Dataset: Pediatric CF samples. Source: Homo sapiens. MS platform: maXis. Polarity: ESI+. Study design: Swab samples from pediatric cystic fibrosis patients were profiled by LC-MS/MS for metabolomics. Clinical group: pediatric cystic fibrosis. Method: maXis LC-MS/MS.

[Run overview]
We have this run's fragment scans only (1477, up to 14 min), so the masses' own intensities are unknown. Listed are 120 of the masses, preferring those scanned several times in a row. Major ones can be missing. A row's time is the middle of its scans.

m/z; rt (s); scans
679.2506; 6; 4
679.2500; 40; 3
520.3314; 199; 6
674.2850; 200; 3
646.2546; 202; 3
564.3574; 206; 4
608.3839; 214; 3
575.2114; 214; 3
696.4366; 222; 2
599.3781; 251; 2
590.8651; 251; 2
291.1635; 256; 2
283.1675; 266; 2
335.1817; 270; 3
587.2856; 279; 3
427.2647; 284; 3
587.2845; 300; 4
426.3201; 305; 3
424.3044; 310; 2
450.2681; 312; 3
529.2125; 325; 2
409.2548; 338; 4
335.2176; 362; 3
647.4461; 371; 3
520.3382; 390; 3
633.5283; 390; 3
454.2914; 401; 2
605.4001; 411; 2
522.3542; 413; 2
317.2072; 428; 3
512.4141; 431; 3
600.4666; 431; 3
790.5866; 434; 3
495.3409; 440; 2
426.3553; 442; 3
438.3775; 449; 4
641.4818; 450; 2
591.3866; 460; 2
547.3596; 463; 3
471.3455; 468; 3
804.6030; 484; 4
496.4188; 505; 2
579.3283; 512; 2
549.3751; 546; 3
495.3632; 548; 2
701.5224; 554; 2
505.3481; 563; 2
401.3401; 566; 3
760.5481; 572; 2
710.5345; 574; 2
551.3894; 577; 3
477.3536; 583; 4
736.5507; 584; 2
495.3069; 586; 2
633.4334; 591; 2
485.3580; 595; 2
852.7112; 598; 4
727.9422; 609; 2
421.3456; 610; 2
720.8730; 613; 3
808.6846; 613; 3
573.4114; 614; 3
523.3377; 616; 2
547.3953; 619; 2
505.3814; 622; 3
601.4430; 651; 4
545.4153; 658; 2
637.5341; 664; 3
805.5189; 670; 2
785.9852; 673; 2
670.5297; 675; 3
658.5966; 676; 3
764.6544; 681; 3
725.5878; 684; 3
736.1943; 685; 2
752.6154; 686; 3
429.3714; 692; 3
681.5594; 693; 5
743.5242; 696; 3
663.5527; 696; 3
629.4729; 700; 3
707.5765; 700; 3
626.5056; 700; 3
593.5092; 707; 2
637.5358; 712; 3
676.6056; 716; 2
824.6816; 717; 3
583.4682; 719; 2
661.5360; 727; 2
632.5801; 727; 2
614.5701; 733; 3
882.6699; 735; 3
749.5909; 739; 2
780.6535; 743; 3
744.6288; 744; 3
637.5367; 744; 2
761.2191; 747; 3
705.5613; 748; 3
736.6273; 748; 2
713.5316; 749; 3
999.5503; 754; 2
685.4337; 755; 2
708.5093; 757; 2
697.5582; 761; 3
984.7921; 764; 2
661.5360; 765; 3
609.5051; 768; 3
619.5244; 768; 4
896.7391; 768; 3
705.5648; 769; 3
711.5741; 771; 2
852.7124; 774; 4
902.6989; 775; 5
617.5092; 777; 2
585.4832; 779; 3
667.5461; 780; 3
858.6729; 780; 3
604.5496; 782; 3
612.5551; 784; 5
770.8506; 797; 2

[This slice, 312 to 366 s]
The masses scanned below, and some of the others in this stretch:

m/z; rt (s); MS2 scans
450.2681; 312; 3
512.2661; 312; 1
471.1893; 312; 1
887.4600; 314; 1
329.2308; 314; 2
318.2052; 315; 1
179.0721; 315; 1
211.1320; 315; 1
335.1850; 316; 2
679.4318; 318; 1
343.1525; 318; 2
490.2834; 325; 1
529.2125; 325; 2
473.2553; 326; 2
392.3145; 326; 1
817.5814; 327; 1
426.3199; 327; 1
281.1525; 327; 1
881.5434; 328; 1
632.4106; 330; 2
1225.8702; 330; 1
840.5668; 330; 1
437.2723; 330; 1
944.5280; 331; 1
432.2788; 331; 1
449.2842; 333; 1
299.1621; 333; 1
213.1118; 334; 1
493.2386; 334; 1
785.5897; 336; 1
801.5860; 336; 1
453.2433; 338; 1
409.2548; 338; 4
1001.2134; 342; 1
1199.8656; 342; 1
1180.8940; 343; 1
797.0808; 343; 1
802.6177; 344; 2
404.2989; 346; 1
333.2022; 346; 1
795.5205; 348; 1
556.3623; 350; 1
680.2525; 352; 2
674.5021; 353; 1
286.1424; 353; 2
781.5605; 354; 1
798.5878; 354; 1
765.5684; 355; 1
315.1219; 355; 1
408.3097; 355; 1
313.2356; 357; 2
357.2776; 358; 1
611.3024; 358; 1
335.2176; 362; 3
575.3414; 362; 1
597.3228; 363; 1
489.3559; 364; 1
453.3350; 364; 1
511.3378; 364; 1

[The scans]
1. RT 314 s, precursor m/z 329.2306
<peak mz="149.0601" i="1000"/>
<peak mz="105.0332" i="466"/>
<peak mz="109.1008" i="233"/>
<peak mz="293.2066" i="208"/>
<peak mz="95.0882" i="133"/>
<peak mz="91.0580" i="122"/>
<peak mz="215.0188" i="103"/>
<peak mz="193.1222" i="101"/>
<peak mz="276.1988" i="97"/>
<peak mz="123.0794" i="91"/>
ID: Tentative composition C18H33O5+.
Structure candidates for C18H32O5 [M+H]+, most likely first: 0.04 12-(5-ethyloxolan-2-yl)-7,12-dihydroxydodec-9-enoic acid, CCC1CCC(C(O)CC=CCC(O)CCCCCC(=O)O)O1; 0.96 something else
Assigned peaks: m/z 105.0332 C7H5O+; m/z 109.1008 C8H13+; m/z 123.0794 C8H11O+; m/z 149.0601 C9H9O2+

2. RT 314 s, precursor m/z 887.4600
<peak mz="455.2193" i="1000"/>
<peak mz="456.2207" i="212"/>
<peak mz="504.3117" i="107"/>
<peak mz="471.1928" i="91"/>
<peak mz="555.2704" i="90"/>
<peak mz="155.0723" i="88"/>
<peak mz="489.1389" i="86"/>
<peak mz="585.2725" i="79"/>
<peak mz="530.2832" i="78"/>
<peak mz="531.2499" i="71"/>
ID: Tentative composition C42H72NaO18+.

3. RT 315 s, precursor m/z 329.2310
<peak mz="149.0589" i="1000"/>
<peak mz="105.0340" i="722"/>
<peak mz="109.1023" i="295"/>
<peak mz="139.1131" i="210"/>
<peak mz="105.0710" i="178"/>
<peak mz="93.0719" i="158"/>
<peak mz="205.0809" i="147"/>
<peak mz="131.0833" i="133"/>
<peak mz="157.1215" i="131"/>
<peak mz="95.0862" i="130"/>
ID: Composition C18H33O5+; not identified further.
Assigned peaks: m/z 95.0862 C7H11+; m/z 105.0340 C7H5O+; m/z 149.0589 C9H9O2+; m/z 157.1215 C9H17O2+

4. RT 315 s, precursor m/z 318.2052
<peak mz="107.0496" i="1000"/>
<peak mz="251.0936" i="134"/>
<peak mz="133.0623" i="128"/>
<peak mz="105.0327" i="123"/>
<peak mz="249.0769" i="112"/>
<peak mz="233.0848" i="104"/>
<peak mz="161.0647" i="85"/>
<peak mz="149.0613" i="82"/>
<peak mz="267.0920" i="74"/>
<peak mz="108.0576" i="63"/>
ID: Composition C19H28NO3+; not identified further.
Assigned peaks: m/z 105.0327 C7H5O+; m/z 107.0496 C7H7O+

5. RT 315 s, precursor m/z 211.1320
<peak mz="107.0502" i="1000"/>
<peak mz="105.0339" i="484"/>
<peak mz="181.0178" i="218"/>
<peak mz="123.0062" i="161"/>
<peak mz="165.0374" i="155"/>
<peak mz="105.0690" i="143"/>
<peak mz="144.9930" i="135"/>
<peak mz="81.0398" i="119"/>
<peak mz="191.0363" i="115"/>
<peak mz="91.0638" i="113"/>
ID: Tentative composition C12H19O3+.

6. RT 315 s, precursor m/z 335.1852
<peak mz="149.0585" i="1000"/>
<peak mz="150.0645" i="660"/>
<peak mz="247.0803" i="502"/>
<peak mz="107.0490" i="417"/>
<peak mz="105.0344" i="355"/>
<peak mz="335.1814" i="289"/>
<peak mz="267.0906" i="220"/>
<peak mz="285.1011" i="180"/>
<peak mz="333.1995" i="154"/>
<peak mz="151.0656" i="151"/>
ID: By mass alone: 107.0490 C7H7O+.

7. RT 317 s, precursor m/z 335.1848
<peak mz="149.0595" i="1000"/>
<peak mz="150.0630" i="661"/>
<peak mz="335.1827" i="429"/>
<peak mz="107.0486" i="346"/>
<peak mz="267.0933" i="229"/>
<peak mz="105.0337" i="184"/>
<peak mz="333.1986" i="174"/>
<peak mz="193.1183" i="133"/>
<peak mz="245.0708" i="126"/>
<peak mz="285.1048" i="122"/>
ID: Tentative composition C19H27O5+.

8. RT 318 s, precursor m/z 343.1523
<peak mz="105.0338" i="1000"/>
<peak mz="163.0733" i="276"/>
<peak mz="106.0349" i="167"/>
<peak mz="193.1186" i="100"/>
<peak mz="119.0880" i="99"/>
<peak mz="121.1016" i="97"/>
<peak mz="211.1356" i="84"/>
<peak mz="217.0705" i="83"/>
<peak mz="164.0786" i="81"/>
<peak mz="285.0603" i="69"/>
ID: Tentatively Di(propylene glycol) dibenzoate, CC(COCC(C)OC(=O)c1ccccc1)OC(=O)c1ccccc1 or a related isomer (C20H22O5, [M+H]+).
Structure candidates for C20H22O5 [M+H]+, most likely first: 0.42 Di(propylene glycol) dibenzoate, CC(COCC(C)OC(=O)c1ccccc1)OC(=O)c1ccccc1; 0.06 2-(2-benzoyloxypropoxy)propyl benzoate, CC(COC(=O)c1ccccc1)OCC(C)OC(=O)c1ccccc1; 0.52 something else
Assigned peaks: m/z 105.0338 C7H5O+; m/z 121.1016 C9H13+

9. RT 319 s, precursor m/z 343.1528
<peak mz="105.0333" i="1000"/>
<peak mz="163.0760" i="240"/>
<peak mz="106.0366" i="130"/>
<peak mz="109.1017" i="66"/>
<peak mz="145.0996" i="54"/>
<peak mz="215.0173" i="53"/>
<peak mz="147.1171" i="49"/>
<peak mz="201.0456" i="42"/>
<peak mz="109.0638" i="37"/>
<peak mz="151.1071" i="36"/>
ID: Ion C20H23O5+, likely [M+H]+ of C20H22O5; structure open.
Structure candidates for C20H22O5 [M+H]+, most likely first: 0.35 Di(propylene glycol) dibenzoate, CC(COCC(C)OC(=O)c1ccccc1)OC(=O)c1ccccc1; 0.11 2-(2-benzoyloxypropoxy)propyl benzoate, CC(COC(=O)c1ccccc1)OCC(C)OC(=O)c1ccccc1; 0.54 something else
Assigned peaks: m/z 105.0333 C7H5O+; m/z 109.1017 C8H13+; m/z 147.1171 C11H15+; m/z 163.0760 C10H11O2+

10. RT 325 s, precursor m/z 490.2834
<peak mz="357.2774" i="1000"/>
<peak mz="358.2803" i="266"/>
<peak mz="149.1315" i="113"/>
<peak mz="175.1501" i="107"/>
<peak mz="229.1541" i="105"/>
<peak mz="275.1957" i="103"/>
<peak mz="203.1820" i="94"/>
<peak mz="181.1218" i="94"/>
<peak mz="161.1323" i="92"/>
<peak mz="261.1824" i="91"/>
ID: By mass alone: 161.1323 C12H17+.

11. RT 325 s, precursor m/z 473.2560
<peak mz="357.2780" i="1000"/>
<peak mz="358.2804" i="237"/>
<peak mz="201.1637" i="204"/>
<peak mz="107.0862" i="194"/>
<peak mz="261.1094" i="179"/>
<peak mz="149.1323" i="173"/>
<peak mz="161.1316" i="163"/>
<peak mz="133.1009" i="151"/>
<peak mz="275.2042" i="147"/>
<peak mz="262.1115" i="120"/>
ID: Ion C24H41O7S+, likely [M+H]+ of C24H40O7S; structure open. Some main peaks are unassigned, so the spectrum may be mixed.

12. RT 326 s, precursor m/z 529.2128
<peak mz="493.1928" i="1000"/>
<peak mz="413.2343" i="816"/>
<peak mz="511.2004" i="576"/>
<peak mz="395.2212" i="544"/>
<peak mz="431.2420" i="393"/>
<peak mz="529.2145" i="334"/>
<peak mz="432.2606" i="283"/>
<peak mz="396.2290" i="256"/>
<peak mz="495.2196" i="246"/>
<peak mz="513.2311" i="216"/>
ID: Neutral losses: 2 H2O to 493.1928.

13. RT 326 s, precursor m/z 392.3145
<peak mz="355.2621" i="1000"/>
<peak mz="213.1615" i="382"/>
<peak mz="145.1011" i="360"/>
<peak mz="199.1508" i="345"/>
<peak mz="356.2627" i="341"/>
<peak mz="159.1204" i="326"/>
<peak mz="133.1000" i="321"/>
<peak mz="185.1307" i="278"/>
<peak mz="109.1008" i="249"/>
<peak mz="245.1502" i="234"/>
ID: Composition C24H42NO3+; not identified further. Some main peaks are unassigned, so the spectrum may be mixed.

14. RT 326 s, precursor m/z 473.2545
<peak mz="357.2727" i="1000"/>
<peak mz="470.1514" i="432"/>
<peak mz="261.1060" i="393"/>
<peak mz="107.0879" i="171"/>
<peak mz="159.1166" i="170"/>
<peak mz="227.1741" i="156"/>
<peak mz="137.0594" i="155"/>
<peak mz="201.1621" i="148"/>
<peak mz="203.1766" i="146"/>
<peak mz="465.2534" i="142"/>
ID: Composition C24H41O7S+; not identified further. A better scan would help confirm this. Some main peaks are unassigned, so the spectrum may be mixed.

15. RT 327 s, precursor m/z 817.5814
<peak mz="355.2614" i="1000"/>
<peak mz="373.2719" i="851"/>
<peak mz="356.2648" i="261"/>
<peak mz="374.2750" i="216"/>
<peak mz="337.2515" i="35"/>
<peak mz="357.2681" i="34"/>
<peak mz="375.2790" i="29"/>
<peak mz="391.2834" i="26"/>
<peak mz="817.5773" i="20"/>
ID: Composition C48H81O10+; not identified further. Class: Steroids and steroid derivatives.
Assigned peaks: m/z 355.2614 C24H35O2+; m/z 373.2719 C24H37O3+; m/z 817.5773 C48H81O10+ precursor

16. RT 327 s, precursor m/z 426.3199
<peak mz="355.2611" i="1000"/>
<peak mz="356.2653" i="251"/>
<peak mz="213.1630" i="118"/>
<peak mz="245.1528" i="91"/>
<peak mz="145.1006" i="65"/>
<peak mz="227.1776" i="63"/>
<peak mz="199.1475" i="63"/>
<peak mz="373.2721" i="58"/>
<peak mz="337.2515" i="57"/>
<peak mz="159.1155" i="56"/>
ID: cholic acid, CC(CCC(=O)O)C1CCC2C3C(O)CC4CC(O)CCC4(C)C3CC(O)C12C or a close isomer (C24H40O5, [M+NH4]+). Class: Steroids and steroid derivatives.
Structure candidates for C24H40O5 [M+NH4]+, most likely first: 0.45 cholic acid, CC(CCC(=O)O)C1CCC2C3C(O)CC4CC(O)CCC4(C)C3CC(O)C12C; 0.10 Muricholic acid, CC(CCC(=O)O)C1CCC2C3C(O)C(O)C4CC(O)CCC4(C)C3CCC12C; 0.07 CC(CCC(=O)O)C1C(O)CC2C3C(O)CC4CCCCC4(C)C3CC(O)C21C; 0.05 CC(CCC(=O)O)C1CC(O)C2C3CCC4CC(O)CCC4(C)C3C(O)CC12C; 0.04 1,3,12-Trihydroxycholan-24-oic acid, CC(CCC(=O)O)C1CCC2C3CCC4CC(O)CC(O)C4(C)C3CC(O)C12C; 0.29 something else
Assigned peaks: m/z 145.1006 C11H13+; m/z 199.1475 C15H19+; m/z 213.1630 C16H21+; m/z 337.2515 C24H33O+; m/z 355.2611 C24H35O2+; m/z 373.2721 C24H37O3+ (loss of 2 H2O + NH3)

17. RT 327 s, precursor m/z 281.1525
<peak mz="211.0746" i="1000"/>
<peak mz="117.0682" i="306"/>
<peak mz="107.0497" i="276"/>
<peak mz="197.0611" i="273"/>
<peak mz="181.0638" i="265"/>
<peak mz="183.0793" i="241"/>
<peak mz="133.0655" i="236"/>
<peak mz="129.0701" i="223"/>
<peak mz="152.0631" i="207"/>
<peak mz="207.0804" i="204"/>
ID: Tentative composition C19H21O2+.
Structure candidates for C19H20O2 [M+H]+, most likely first: 0.25 4-O-Methylhonokiol, C=CCc1ccc(O)c(-c2ccc(OC)c(CC=C)c2)c1; 0.75 something else
Assigned peaks: m/z 107.0497 C7H7O+; m/z 129.0701 C10H9+; m/z 133.0655 C9H9O+; m/z 181.0638 C13H9O+; m/z 183.0793 C13H11O+ (loss of C6H10O); m/z 207.0804 C15H11O+ (loss of C4H10O); m/z 211.0746 C14H11O2+ (loss of C5H10)

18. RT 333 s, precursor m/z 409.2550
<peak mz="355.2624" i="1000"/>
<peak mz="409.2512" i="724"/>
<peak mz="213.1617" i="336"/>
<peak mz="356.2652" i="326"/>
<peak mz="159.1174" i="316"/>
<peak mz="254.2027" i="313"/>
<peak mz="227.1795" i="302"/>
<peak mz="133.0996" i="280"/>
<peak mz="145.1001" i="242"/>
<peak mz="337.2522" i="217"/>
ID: Unassigned.

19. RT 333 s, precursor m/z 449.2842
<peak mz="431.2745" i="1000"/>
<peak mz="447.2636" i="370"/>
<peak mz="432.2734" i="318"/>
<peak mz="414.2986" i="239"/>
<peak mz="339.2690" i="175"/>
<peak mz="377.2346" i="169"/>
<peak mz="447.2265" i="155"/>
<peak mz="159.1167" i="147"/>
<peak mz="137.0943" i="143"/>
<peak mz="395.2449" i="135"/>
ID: Neutral losses: H2O to 431.2745. By mass alone: 159.1167 C12H15+.

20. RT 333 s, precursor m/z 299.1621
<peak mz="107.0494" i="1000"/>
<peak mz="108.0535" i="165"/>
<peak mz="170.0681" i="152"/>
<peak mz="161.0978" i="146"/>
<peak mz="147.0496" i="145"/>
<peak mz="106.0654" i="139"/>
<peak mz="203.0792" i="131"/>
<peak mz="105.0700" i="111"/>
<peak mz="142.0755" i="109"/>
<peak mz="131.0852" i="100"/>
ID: By mass alone: 131.0852 C10H11+, 107.0494 C7H7O+, 106.0654 C7H8N+, 105.0700 C8H9+.

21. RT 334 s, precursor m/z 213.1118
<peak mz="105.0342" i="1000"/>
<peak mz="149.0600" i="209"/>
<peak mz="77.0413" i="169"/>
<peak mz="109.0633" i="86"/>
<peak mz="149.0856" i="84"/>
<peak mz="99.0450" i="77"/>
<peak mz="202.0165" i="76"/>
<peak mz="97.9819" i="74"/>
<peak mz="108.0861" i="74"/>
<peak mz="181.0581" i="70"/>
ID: Tentative composition C11H17O4+.
Assigned peaks: m/z 105.0342 C7H5O+; m/z 149.0600 C9H9O2+

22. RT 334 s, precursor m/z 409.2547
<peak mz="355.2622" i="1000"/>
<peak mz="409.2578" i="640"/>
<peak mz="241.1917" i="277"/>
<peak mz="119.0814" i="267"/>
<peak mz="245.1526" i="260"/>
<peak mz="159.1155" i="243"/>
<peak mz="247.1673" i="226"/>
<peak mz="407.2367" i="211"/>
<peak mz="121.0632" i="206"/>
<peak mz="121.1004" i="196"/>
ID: By mass alone: 121.1004 C9H13+, 119.0814 C4H11N2O2+.

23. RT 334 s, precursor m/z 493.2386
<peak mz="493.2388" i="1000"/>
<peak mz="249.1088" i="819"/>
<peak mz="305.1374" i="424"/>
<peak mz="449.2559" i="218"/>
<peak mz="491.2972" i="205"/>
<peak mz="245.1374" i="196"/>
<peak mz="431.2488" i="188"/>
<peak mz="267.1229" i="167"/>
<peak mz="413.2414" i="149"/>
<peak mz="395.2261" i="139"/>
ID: Unassigned.

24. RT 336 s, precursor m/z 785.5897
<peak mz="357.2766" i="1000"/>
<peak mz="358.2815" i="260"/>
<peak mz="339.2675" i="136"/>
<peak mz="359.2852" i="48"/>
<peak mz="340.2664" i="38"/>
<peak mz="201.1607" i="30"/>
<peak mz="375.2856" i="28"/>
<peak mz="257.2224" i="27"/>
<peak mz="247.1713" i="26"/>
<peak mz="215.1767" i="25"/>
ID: Hyodeoxycholic acid, C24H40O4, [2M+H]+, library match (level 2). SMILES C1(C(C)CCC(=O)O)CCC2C3CC(O)C4CC(O)CCC4(C)C3CCC12C Could also be CC(CCC(=O)O)C1CCC2C3CCC4CC(O)CC(O)C4(C)C3CCC12C. Compound class: Steroids and steroid derivatives.
Assigned peaks: m/z 339.2675 C24H35O+; m/z 357.2766 C24H37O2+

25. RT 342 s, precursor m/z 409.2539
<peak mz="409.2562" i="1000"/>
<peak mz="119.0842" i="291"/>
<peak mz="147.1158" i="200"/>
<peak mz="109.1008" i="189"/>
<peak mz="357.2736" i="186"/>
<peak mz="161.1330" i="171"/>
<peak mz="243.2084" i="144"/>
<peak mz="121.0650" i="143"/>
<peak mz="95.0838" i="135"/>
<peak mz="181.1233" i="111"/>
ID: Composition C21H38NaO6+; not identified further. Another ion of the same compound would help confirm this.

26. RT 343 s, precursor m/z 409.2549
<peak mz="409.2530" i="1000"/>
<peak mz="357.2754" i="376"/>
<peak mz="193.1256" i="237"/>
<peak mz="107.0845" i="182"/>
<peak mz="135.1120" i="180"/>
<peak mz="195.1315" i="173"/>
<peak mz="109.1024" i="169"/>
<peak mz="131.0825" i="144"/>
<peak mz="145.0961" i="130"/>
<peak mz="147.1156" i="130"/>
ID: By mass alone: 135.1120 C5H15N2O2+.

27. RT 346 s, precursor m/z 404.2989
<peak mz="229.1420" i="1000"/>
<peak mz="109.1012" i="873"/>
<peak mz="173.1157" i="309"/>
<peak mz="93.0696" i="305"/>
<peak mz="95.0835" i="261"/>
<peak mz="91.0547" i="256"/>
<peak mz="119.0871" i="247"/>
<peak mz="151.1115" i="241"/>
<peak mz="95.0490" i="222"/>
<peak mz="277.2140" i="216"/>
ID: Ion C21H42NO6+, likely [M+NH4]+ of C21H38O6; structure open.
Assigned peaks: m/z 91.0547 C7H7+; m/z 93.0696 C7H9+; m/z 95.0490 C6H7O+; m/z 109.1012 C8H13+; m/z 151.1115 C10H15O+; m/z 229.1420 C12H21O4+

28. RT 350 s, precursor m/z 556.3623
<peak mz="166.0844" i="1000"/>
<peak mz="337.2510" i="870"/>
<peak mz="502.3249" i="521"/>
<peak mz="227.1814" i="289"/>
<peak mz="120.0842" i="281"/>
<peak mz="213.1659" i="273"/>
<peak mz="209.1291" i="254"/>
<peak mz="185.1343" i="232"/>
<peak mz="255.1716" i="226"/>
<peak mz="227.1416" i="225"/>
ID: Composition C33H50NO6+; not identified further.

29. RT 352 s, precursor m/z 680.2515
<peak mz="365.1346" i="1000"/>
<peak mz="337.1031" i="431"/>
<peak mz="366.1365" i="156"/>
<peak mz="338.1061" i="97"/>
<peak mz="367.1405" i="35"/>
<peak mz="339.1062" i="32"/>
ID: Formula candidates: C30H43NNaO15+ 0.17.

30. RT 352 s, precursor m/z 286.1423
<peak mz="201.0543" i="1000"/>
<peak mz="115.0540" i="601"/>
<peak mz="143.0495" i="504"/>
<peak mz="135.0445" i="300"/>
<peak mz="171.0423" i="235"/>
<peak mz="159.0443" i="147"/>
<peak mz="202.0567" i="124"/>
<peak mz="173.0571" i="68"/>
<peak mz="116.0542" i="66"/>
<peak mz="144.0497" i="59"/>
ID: Composition C17H20NO3+; not identified further. Class: Benzodioxoles.
Assigned peaks: m/z 115.0540 C9H7+; m/z 135.0445 C8H7O2+; m/z 143.0495 C10H7O+; m/z 159.0443 C10H7O2+; m/z 201.0543 C12H9O3+ (loss of C5H11N)

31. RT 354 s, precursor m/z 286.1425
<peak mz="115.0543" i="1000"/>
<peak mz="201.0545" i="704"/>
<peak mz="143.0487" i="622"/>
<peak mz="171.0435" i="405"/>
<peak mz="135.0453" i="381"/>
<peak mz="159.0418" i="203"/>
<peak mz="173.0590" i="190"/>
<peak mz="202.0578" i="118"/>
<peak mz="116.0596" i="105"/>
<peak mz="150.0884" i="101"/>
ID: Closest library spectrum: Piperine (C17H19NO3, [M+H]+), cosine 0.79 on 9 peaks; too weak to name it. Formula candidates: C17H20NO3+ 0.89. Top candidate: [M+H]+ of C17H19NO3. If C17H20NO3+: peaks explained: 201.0545 C12H9O3+, 173.0590 C11H9O2+, 171.0435 C11H7O2+, 143.0487 C10H7O+, 115.0543 C9H7+.

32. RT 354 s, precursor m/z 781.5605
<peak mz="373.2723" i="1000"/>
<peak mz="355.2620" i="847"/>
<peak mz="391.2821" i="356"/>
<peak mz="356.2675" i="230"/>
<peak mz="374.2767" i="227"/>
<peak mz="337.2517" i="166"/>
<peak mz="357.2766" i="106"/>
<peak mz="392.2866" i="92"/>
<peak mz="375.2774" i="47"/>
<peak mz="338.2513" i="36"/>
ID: Composition C48H77O8+; not identified further. Class: Steroids and steroid derivatives.
Assigned peaks: m/z 337.2517 C24H33O+; m/z 355.2620 C24H35O2+; m/z 357.2766 C24H37O2+; m/z 373.2723 C24H37O3+; m/z 391.2821 C24H39O4+

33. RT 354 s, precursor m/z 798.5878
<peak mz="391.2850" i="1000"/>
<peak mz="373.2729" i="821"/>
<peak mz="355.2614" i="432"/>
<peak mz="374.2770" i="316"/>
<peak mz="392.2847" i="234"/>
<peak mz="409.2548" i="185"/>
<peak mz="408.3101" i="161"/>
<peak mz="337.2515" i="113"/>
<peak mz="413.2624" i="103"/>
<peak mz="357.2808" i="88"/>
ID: Tentative composition C48H80NO8+. Another ion of the same compound would help confirm this.
Assigned peaks: m/z 337.2515 C24H33O+; m/z 355.2614 C24H35O2+; m/z 373.2729 C24H37O3+; m/z 391.2850 C24H39O4+; m/z 408.3101 C24H42NO4+

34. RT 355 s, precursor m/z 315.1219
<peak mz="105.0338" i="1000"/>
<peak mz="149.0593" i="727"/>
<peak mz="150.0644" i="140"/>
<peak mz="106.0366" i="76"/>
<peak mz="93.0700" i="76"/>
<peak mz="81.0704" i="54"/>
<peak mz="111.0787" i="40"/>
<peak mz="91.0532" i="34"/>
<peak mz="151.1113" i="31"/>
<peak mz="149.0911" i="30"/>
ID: [M+H]+ of C18H18O5, probably Diethylene glycol dibenzoate, O=C(OCCOCCOC(=O)c1ccccc1)c1ccccc1. Class: Benzene and substituted derivatives.
Structure candidates for C18H18O5 [M+H]+, most likely first: 0.70 Diethylene glycol dibenzoate, O=C(OCCOCCOC(=O)c1ccccc1)c1ccccc1; 0.30 something else
Assigned peaks: m/z 81.0704 C6H9+; m/z 93.0700 C7H9+; m/z 105.0338 C7H5O+ benzoyl; m/z 149.0593 C9H9O2+ (piece *CCOC(=O)c1ccccc1)

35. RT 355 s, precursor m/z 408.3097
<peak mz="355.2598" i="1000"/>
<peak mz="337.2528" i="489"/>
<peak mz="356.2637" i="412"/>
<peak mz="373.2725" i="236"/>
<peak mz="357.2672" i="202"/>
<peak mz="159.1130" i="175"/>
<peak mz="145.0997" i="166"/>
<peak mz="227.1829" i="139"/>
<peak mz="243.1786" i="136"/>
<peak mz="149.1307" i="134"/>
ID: Ion C24H42NO4+, likely [M+NH4]+ of C24H38O4; structure open.

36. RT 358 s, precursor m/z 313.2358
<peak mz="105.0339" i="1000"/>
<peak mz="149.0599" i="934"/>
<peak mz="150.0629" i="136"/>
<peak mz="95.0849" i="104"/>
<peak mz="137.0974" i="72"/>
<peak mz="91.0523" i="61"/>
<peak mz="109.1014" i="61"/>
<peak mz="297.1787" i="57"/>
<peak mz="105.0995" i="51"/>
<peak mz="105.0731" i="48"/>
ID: Tentative composition C18H33O4+.
Assigned peaks: m/z 95.0849 C7H11+; m/z 105.0339 C7H5O+; m/z 109.1014 C8H13+; m/z 149.0599 C9H9O2+

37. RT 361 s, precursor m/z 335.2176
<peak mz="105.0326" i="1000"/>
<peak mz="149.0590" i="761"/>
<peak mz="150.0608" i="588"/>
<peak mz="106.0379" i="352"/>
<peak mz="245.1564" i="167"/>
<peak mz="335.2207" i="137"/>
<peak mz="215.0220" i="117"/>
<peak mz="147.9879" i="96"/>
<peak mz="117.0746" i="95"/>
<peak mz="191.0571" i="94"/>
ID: Tentative composition C18H32NaO4+. Another ion of the same compound would help confirm this.
Assigned peaks: m/z 105.0326 C7H5O+; m/z 149.0590 C9H9O2+; m/z 335.2207 C18H32NaO4+ precursor

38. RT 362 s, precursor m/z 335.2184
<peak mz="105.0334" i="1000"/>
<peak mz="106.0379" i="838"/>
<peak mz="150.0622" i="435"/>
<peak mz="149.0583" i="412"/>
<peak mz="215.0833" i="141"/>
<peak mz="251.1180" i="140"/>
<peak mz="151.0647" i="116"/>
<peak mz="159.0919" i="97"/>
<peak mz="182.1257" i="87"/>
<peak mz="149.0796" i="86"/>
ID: Tentative composition C18H32NaO4+. Another ion of the same compound would help confirm this.
Assigned peaks: m/z 105.0334 C7H5O+

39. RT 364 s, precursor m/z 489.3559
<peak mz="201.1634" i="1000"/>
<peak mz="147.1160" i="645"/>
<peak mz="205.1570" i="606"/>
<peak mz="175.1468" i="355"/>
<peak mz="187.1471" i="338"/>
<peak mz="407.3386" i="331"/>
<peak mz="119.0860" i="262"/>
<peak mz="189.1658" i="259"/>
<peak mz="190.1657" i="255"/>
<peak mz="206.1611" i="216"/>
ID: Composition C30H49O5+; not identified further.

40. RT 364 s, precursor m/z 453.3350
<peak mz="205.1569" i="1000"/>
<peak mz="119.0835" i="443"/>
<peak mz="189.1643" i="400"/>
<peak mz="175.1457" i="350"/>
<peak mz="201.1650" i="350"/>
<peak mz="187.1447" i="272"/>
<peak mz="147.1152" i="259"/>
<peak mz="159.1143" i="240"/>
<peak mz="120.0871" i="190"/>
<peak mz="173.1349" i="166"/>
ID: Composition C30H45O3+; not identified further. Some main peaks are unassigned, so the spectrum may be mixed.

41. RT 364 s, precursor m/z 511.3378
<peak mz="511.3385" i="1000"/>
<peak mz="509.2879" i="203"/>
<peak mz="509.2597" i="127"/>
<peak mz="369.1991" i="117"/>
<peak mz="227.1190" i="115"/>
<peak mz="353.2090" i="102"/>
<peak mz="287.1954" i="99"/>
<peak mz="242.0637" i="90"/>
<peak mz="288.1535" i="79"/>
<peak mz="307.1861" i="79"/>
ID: Tentative composition C30H48NaO5+.

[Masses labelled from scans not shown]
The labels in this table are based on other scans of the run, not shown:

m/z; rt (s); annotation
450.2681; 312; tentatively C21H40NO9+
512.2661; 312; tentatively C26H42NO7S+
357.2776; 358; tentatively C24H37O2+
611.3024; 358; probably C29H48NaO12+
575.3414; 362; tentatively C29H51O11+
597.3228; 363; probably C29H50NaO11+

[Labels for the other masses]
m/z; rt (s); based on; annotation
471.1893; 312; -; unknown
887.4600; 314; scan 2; tentatively C42H72NaO18+
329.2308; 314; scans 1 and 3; tentatively C18H33O5+
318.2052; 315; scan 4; C19H28NO3+
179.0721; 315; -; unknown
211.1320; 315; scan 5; tentatively C12H19O3+
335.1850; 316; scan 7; tentatively C19H27O5+
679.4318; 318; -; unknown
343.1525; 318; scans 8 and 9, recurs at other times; tentatively Di(propylene glycol) dibenzoate or an isomer, C20H22O5 [M+H]+, usually a lab contaminant (perhaps background, or a peak's tail)
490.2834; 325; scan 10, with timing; probably [M+NH4]+ of the molecule that gives 473.2553 (C24H40O7S)
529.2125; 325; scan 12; unknown
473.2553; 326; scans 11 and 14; probably C24H40O7S [M+H]+ (the spectrum may be mixed)
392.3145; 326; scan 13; probably C24H42NO3+ (the spectrum may be mixed)
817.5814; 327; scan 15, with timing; probably [2M+H]+ of the molecule that gives 426.3199 (cholic acid or an isomer)
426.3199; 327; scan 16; cholic acid or an isomer, C24H40O5 [M+NH4]+
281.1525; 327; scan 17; tentatively C19H21O2+
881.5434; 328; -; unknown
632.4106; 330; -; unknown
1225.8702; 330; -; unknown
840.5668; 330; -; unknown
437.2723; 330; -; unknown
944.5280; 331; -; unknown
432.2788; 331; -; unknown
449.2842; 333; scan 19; unknown
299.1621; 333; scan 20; unknown
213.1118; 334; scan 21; tentatively C11H17O4+
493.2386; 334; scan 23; unknown
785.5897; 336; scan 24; putatively Hyodeoxycholic acid or an isomer, C24H40O4 [2M+H]+
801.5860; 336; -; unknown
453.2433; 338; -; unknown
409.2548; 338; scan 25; probably C21H38NaO6+
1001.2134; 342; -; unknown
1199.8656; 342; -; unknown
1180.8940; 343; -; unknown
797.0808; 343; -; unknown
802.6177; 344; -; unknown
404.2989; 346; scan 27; probably C21H38O6 [M+NH4]+
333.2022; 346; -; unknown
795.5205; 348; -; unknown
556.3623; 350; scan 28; probably C33H50NO6+
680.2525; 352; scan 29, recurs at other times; unknown (perhaps background, or a peak's tail)
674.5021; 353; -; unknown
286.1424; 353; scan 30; C17H20NO3+
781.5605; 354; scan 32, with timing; probably [2M+H]+ of the molecule that gives 408.3097 (C24H38O4)
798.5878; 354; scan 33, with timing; probably [2M+NH4]+ of the molecule that gives 408.3097 (C24H38O4)
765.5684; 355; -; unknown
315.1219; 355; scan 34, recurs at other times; likely Diethylene glycol dibenzoate, C18H18O5 [M+H]+, usually a lab contaminant (perhaps background, or a peak's tail)
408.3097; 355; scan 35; probably C24H38O4 [M+NH4]+
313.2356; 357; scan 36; tentatively C18H33O4+
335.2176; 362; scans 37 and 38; tentatively C18H32NaO4+
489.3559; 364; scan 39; probably C30H49O5+
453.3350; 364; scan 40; probably C30H45O3+ (the spectrum may be mixed)
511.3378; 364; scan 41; tentatively C30H48NaO5+

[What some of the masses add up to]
- At 326 s, 2 masses probably come from one molecule, C24H40O7S: 473.2553 [M+H]+ and 490.2834 [M+NH4]+.
- At 327 s, 2 masses probably come from one molecule, cholic acid or an isomer (C24H40O5): 426.3199 [M+NH4]+ and 817.5814 [2M+H]+.
- At 355 s, 3 masses probably come from one molecule, C24H38O4: 408.3097 [M+NH4]+, 781.5605 [2M+H]+ and 798.5878 [2M+NH4]+.